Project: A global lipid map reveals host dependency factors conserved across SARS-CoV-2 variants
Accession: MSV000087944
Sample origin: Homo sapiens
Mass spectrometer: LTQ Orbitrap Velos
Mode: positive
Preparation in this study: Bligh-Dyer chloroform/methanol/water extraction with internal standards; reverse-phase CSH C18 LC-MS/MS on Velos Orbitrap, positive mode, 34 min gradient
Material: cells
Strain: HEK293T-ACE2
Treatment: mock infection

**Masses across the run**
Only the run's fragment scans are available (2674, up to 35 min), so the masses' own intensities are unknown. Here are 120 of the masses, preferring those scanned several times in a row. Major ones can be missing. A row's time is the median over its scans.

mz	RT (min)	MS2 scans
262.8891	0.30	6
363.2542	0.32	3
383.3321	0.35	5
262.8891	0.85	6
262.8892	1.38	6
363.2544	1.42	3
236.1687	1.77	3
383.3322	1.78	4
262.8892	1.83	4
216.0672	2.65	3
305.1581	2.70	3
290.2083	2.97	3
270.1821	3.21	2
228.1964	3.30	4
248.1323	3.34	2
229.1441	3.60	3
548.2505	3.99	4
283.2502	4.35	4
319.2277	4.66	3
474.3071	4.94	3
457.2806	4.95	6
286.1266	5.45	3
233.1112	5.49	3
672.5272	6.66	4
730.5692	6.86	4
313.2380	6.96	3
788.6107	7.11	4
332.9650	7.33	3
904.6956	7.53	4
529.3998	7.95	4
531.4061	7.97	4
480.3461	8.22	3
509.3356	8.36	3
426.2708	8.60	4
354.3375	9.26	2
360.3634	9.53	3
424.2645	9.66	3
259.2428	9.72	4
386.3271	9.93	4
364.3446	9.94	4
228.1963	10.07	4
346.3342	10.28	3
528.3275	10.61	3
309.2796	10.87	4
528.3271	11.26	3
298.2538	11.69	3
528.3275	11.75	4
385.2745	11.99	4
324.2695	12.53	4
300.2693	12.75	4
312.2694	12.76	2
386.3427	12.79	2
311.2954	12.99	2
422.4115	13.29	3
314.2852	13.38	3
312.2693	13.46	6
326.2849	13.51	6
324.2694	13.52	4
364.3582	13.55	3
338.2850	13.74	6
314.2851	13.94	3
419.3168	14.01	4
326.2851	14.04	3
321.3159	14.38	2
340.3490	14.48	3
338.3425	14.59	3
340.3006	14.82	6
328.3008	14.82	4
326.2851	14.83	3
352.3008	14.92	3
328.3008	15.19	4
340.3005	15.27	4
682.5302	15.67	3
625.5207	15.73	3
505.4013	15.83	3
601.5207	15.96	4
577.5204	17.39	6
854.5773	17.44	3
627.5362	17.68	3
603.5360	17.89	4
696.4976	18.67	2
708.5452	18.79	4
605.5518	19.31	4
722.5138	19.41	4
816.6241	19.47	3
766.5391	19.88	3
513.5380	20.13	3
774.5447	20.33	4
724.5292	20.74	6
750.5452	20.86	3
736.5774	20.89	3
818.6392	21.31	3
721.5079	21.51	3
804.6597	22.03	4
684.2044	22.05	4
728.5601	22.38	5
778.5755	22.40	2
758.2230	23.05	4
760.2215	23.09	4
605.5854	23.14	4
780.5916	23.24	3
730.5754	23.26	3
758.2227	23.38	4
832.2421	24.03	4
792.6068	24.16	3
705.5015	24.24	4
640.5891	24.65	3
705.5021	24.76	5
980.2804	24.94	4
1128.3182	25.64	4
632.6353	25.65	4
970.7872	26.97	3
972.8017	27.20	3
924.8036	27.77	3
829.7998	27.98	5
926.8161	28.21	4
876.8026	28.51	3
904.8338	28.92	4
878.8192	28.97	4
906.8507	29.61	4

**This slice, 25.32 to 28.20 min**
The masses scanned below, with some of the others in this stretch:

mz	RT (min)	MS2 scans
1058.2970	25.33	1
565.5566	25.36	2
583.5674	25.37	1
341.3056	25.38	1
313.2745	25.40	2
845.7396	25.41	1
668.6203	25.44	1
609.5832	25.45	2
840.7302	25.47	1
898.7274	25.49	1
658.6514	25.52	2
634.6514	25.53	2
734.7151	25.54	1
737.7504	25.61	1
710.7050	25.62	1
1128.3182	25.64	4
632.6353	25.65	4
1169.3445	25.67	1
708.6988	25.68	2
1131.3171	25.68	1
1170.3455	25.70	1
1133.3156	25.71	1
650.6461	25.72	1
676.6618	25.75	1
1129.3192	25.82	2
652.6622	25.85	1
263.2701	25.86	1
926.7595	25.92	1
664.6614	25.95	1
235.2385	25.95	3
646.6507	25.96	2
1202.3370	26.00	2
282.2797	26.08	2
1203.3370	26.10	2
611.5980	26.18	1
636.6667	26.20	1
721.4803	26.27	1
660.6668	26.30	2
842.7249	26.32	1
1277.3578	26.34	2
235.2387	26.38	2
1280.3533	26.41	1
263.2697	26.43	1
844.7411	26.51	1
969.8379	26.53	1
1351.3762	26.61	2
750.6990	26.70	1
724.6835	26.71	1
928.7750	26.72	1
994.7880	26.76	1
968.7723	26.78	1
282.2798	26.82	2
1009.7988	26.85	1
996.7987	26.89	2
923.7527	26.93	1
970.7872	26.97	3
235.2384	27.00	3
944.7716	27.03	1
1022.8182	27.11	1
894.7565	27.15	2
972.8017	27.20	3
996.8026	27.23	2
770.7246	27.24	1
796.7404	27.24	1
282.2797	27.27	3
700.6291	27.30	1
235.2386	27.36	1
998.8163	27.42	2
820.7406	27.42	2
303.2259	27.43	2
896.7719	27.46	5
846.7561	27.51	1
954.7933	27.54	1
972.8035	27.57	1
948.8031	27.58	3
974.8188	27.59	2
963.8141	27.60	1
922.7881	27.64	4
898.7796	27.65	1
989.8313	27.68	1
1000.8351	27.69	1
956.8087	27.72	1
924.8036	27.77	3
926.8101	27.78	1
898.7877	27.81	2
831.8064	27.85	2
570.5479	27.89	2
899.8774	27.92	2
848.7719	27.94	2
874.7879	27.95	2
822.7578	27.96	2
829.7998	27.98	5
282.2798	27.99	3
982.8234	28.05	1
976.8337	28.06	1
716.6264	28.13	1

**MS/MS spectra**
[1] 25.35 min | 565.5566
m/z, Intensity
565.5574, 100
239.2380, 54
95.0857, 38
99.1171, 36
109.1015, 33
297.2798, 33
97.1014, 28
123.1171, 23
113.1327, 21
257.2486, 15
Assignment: Tentative composition C37H73O3+. This ion alone may not settle the call. Confidence 0.79.
Peak formulas, by exact mass: 565.5574 C37H73O3+ precursor | 297.2798 C19H37O2+ | 257.2486 C16H33O2+ | 239.2380 C16H31O+ | 123.1171 C9H15+ | 113.1327 C8H17+ | 109.1015 C8H13+ | 99.1171 C7H15+ | 97.1014 C7H13+ | 95.0857 C7H11+

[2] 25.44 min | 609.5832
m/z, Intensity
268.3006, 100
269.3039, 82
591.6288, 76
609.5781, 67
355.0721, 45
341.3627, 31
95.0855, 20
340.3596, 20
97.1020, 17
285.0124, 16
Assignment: By mass alone: 97.1020 C7H13+, 95.0855 C7H11+.

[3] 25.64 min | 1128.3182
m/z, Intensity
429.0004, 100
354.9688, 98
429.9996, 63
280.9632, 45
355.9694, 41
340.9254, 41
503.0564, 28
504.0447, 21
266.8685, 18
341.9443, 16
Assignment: Reads as siloxane background ion. This scan alone may not settle the call. Confidence 0.93.

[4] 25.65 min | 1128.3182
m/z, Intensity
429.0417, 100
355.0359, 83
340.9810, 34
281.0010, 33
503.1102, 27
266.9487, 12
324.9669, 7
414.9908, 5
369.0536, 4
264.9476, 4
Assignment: Reads as siloxane background ion. This scan alone may not settle the call. Confidence 0.93.

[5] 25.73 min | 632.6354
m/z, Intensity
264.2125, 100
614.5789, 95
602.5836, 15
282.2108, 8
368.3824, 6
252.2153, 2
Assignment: The ion is C42H82NO2+. This scan alone may not settle the call. Much of the strong signal is not assigned to this ion.

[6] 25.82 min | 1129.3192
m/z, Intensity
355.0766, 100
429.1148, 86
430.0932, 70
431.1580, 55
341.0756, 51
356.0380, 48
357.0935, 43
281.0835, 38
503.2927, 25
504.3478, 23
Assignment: Reads as siloxane background ion. This scan alone may not settle the call. Confidence 0.93.

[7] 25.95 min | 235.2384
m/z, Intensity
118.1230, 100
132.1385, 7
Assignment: Tentative composition C12H31N2O2+. Confidence 0.72.
Peak formulas, by exact mass: 132.1385 C7H18NO+ loss of C5H13NO | 118.1230 C6H16NO+ loss of C6H15NO

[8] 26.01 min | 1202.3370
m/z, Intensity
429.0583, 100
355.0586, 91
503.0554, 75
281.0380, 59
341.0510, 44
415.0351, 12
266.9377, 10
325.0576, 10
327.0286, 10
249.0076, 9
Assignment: Reads as siloxane background ion. This scan alone may not settle the call. Confidence 0.93.

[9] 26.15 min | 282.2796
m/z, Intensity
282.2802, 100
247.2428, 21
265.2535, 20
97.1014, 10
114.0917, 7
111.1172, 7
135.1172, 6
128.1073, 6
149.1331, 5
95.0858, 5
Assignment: A weak lead: FA 18:1 amide, C18H35NO, [M+H]+. Confidence 0.61.
Peak formulas, by exact mass: 282.2802 C18H36NO+ precursor | 265.2535 C18H33O+ loss of NH3 | 247.2428 C18H31+ loss of H2O + NH3 | 149.1331 C11H17+ | 135.1172 C10H15+ | 128.1073 C7H14NO+ loss of C11H22 | 114.0917 C6H12NO+ loss of C12H24 | 111.1172 C8H15+ loss of C10H21NO | 97.1014 C7H13+ loss of C11H23NO | 95.0858 C7H11+ loss of C11H25NO

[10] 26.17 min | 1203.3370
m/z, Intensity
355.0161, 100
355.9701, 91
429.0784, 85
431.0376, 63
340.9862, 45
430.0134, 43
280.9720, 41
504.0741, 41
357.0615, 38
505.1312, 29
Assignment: Reads as siloxane background ion. This scan alone may not settle the call. Confidence 0.93.

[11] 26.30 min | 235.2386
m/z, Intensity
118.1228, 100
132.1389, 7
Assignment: Tentative composition C12H31N2O2+. Confidence 0.81.
Peak formulas, by exact mass: 132.1389 C7H18NO+ loss of C5H13NO | 118.1228 C6H16NO+ loss of C6H15NO

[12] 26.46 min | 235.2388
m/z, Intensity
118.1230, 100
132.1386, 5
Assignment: Tentative composition C12H31N2O2+. Confidence 0.56.
Peak formulas, by exact mass: 132.1386 C7H18NO+ loss of C5H13NO | 118.1230 C6H16NO+ loss of C6H15NO

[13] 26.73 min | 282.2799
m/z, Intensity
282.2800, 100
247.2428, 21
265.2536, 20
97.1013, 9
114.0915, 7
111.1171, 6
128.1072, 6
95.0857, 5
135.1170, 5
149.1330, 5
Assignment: A weak lead: FA 18:1 amide, C18H35NO, [M+H]+. Confidence 0.61.
Peak formulas, by exact mass: 282.2800 C18H36NO+ precursor | 265.2536 C18H33O+ loss of NH3 | 247.2428 C18H31+ loss of H2O + NH3 | 149.1330 C11H17+ | 135.1170 C10H15+ | 128.1072 C7H14NO+ loss of C11H22 | 114.0915 C6H12NO+ loss of C12H24 | 111.1171 C8H15+ loss of C10H21NO | 97.1013 C7H13+ loss of C11H23NO | 95.0857 C7H11+ loss of C11H25NO

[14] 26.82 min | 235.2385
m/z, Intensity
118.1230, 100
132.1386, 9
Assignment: Tentative composition C12H31N2O2+. Confidence 0.81.
Peak formulas, by exact mass: 132.1386 C7H18NO+ loss of C5H13NO | 118.1230 C6H16NO+ loss of C6H15NO

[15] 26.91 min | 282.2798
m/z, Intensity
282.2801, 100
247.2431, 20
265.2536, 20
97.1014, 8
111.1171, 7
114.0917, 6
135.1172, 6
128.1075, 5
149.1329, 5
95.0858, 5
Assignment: A weak lead: FA 18:1 amide, C18H35NO, [M+H]+. Confidence 0.61.
Peak formulas, by exact mass: 282.2801 C18H36NO+ precursor | 265.2536 C18H33O+ loss of NH3 | 247.2431 C18H31+ loss of H2O + NH3 | 149.1329 C11H17+ | 135.1172 C10H15+ | 128.1075 C7H14NO+ loss of C11H22 | 114.0917 C6H12NO+ loss of C12H24 | 111.1171 C8H15+ loss of C10H21NO | 97.1014 C7H13+ loss of C11H23NO | 95.0858 C7H11+ loss of C11H25NO

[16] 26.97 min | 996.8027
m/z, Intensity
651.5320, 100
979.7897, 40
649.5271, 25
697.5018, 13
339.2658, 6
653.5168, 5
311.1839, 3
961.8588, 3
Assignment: The ion is C65H106NO6+. This scan alone may not settle the call.

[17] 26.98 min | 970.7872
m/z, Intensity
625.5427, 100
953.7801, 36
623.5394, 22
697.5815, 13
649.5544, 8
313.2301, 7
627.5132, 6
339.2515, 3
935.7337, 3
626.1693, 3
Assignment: Tentative composition C63H104NO6+.
Peak formulas, by exact mass: 697.5815 C48H75NO2+• | 627.5132 C44H67O2+ | 625.5427 C38H73O6+ | 623.5394 C42H71O3+

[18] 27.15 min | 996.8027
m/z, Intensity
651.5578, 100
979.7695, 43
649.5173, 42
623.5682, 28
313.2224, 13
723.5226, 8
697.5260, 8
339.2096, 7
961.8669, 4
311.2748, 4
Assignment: Tentative composition C65H106NO6+.

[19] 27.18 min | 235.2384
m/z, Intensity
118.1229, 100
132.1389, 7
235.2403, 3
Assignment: Tentative composition C12H31N2O2+. Confidence 0.86.
Peak formulas, by exact mass: 235.2403 C12H31N2O2+ precursor | 132.1389 C7H18NO+ loss of C5H13NO | 118.1229 C6H16NO+ loss of C6H15NO

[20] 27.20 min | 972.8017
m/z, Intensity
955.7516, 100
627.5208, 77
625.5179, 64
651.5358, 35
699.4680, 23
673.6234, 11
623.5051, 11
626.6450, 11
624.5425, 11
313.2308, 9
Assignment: Tentative composition C63H106NO6+.

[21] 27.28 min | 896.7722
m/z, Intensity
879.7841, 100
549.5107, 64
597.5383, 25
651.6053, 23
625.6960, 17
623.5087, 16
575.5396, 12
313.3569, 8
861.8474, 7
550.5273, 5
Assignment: Tentative composition C57H102NO6+.

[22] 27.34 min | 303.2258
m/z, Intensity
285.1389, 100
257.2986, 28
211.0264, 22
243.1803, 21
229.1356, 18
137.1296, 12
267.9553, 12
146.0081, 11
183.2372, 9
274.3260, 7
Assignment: Tentative composition C13H32N2NaO4+. This ion alone may not settle the call. Much of the strong signal is not assigned to this ion.

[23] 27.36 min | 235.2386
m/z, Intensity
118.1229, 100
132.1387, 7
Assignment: Tentative composition C12H31N2O2+. Confidence 0.72.
Peak formulas, by exact mass: 132.1387 C7H18NO+ loss of C5H13NO | 118.1229 C6H16NO+ loss of C6H15NO

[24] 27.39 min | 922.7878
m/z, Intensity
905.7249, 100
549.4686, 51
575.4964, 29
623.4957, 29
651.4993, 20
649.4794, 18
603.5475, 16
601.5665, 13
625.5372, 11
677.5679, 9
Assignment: The ion is C59H104NO6+.

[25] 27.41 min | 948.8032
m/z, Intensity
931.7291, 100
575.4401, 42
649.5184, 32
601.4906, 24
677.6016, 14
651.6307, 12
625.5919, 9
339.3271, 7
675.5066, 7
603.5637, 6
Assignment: Tentative composition C61H106NO6+. Much of the strong signal is not assigned to this ion.

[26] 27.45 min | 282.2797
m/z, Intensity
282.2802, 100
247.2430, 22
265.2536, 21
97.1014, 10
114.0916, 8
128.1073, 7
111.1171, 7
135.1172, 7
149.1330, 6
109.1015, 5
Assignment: A weak lead: FA 18:1 amide, C18H35NO, [M+H]+. Confidence 0.61.
Peak formulas, by exact mass: 282.2802 C18H36NO+ precursor | 265.2536 C18H33O+ loss of NH3 | 247.2430 C18H31+ loss of H2O + NH3 | 149.1330 C11H17+ | 135.1172 C10H15+ | 128.1073 C7H14NO+ loss of C11H22 | 114.0916 C6H12NO+ loss of C12H24 | 111.1171 C8H15+ loss of C10H21NO | 109.1015 C8H13+ loss of C10H23NO | 97.1014 C7H13+ loss of C11H23NO

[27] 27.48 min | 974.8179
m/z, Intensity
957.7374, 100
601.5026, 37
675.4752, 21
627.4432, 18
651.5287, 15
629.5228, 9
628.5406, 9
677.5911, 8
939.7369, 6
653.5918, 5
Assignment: Tentative composition C63H108NO6+. Much of the strong signal is not assigned to this ion.

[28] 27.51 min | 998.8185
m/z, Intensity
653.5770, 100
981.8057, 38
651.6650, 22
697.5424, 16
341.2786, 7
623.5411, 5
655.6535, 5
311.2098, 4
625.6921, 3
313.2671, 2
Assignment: The ion is C65H108NO6+. This scan alone may not settle the call. Confidence 0.98.
Peak formulas, by exact mass: 697.5424 C44H73O6+ | 653.5770 C43H75NO3+• | 651.6650 C43H87O3+ | 623.5411 C42H71O3+

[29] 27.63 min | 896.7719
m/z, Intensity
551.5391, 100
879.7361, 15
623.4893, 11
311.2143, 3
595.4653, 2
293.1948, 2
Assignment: Tentative composition C57H102NO6+.

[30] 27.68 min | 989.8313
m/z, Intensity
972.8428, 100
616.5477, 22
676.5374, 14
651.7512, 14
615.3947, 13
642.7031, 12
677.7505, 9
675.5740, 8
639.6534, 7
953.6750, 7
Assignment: Tentative composition C63H109N2O6+. This ion alone may not settle the call. Much of the strong signal is not assigned to this ion.

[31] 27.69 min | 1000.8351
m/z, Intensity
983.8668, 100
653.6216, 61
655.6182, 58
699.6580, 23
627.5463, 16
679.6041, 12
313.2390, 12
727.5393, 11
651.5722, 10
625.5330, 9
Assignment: The ion is C65H110NO6+.

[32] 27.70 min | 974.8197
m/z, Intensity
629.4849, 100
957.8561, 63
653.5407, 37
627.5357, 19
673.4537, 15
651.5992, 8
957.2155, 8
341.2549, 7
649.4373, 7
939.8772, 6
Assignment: The ion is C63H108NO6+.

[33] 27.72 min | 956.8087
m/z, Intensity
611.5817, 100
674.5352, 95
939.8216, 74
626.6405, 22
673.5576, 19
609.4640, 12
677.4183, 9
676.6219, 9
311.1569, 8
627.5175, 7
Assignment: Tentative composition C63H106NO5+. This ion alone may not settle the call.

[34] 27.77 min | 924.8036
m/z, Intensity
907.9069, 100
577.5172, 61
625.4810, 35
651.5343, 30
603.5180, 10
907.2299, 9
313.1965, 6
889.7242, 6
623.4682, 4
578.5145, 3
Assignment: The ion is C59H106NO6+.

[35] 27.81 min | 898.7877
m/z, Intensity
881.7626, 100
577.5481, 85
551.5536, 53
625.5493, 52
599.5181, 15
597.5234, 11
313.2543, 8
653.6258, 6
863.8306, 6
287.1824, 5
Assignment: Tentative composition C57H104NO6+. This scan alone may not settle the call.

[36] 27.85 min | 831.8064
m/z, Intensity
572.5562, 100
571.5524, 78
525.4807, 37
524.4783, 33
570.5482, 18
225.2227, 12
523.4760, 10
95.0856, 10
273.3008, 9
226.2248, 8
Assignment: By mass alone: 95.0856 C7H11+.

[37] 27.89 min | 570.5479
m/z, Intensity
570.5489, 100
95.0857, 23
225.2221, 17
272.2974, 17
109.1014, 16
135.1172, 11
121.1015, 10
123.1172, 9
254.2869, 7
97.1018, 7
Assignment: By mass alone: 135.1172 C10H15+, 123.1172 C9H15+, 121.1015 C9H13+, 109.1014 C8H13+, 97.1018 C7H13+, 95.0857 C7H11+.

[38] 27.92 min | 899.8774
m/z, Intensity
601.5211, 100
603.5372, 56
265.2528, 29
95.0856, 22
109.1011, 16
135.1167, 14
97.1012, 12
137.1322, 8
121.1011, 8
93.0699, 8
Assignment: By mass alone: 135.1167 C10H15+, 121.1011 C9H13+, 109.1011 C8H13+, 97.1012 C7H13+, 95.0856 C7H11+, 93.0699 C7H9+.

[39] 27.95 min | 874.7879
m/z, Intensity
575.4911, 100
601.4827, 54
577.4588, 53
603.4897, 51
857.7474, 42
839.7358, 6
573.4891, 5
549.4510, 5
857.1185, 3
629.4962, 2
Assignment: Tentative composition C55H104NO6+. Confidence 0.59.
Peak formulas, by exact mass: 603.4897 C37H65NO5+• | 575.4911 C36H65NO4+• | 573.4891 C37H65O4+

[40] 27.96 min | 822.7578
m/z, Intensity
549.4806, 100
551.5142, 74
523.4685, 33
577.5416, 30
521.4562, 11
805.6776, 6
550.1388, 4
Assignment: The ion is C51H100NO6+.

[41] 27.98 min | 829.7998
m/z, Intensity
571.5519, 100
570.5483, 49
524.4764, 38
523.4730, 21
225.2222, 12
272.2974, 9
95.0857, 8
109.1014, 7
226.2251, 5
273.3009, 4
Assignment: By mass alone: 109.1014 C8H13+, 95.0857 C7H11+.

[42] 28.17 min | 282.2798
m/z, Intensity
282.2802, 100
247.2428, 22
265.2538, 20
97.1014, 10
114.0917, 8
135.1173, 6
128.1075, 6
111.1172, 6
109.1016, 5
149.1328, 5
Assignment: A weak lead: FA 18:1 amide, C18H35NO, [M+H]+. Confidence 0.61.
Peak formulas, by exact mass: 282.2802 C18H36NO+ precursor | 265.2538 C18H33O+ loss of NH3 | 247.2428 C18H31+ loss of H2O + NH3 | 149.1328 C11H17+ | 135.1173 C10H15+ | 128.1075 C7H14NO+ loss of C11H22 | 114.0917 C6H12NO+ loss of C12H24 | 111.1172 C8H15+ loss of C10H21NO | 109.1016 C8H13+ loss of C10H23NO | 97.1014 C7H13+ loss of C11H23NO

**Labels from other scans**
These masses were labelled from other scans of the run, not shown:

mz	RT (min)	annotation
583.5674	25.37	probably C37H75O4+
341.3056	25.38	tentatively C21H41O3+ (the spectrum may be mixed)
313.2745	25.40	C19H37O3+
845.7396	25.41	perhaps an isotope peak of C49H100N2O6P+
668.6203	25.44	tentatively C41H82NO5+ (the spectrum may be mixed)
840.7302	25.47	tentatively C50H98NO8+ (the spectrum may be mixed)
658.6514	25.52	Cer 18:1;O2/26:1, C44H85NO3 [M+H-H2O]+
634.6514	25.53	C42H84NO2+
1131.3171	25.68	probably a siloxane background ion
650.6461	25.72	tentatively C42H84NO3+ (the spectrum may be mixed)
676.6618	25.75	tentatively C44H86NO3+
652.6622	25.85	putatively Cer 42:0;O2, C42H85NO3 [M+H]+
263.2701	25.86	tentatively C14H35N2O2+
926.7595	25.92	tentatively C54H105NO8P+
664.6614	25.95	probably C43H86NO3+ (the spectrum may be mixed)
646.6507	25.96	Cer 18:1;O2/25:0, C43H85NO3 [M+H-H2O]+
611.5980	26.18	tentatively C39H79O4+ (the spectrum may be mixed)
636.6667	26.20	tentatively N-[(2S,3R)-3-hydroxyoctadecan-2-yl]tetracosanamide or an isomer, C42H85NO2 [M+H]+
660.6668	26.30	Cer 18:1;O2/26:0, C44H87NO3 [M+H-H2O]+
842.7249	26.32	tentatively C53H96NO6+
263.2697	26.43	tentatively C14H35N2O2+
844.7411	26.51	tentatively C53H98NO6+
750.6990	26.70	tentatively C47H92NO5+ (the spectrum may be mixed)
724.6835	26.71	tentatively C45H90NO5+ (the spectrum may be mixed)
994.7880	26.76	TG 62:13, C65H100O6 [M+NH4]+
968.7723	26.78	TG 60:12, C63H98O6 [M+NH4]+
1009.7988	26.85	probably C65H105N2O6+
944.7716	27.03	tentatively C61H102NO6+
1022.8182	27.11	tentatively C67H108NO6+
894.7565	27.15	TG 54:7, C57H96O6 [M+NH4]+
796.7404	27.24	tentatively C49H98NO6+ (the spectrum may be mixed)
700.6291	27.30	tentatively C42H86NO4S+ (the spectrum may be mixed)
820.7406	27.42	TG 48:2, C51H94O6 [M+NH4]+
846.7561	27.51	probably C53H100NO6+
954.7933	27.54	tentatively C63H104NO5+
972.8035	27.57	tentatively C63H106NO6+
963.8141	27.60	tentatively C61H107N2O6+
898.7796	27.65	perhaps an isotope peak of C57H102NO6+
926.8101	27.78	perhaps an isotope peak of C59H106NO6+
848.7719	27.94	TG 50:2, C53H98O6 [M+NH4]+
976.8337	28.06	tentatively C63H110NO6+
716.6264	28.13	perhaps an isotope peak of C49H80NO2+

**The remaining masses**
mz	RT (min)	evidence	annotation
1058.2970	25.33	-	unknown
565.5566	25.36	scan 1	tentatively C37H73O3+
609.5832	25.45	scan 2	unknown
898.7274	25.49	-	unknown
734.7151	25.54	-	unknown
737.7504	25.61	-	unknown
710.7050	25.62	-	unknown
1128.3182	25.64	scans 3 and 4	probably a siloxane background ion
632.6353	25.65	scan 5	probably C42H82NO2+ (the spectrum may be mixed)
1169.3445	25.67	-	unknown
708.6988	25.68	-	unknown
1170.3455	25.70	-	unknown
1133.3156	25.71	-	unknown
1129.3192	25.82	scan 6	probably a siloxane background ion
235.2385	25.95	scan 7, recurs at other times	tentatively C12H31N2O2+ (perhaps background, or a peak's tail)
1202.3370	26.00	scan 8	probably a siloxane background ion
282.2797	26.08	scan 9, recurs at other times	tentatively FA 18:1 amide, C18H35NO [M+H]+, usually a lab contaminant (perhaps background, or a peak's tail)
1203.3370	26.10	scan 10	probably a siloxane background ion
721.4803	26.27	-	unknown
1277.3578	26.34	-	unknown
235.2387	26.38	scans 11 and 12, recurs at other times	tentatively C12H31N2O2+ (perhaps background, or a peak's tail)
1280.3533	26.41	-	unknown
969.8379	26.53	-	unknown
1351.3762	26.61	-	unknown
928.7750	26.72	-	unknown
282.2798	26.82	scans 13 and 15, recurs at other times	tentatively FA 18:1 amide, C18H35NO [M+H]+, usually a lab contaminant (perhaps background, or a peak's tail)
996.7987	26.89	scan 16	probably C65H106NO6+
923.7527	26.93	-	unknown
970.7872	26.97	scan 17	tentatively C63H104NO6+
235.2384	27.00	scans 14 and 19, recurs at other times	tentatively C12H31N2O2+ (perhaps background, or a peak's tail)
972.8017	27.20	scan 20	tentatively C63H106NO6+
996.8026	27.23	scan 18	tentatively C65H106NO6+
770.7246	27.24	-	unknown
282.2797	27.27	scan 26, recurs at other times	tentatively FA 18:1 amide, C18H35NO [M+H]+, usually a lab contaminant (perhaps background, or a peak's tail)
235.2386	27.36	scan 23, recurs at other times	tentatively C12H31N2O2+ (perhaps background, or a peak's tail)
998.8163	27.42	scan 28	probably C65H108NO6+
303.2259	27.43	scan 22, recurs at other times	tentatively C13H32N2NaO4+ (the spectrum may be mixed) (perhaps background, or a peak's tail)
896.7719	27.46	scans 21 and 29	tentatively C57H102NO6+
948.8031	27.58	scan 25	tentatively C61H106NO6+ (the spectrum may be mixed)
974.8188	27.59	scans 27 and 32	tentatively C63H108NO6+ (the spectrum may be mixed)
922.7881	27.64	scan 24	probably C59H104NO6+
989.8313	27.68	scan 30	tentatively C63H109N2O6+ (the spectrum may be mixed)
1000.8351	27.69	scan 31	probably C65H110NO6+
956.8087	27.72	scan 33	tentatively C63H106NO5+
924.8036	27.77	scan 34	probably C59H106NO6+
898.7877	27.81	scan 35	tentatively C57H104NO6+
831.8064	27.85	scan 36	unknown
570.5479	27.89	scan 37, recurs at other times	unknown (perhaps background, or a peak's tail)
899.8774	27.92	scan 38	unknown
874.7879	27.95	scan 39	tentatively C55H104NO6+
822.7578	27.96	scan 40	probably C51H100NO6+
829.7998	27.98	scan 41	unknown
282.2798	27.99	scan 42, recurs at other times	tentatively FA 18:1 amide, C18H35NO [M+H]+, usually a lab contaminant (perhaps background, or a peak's tail)
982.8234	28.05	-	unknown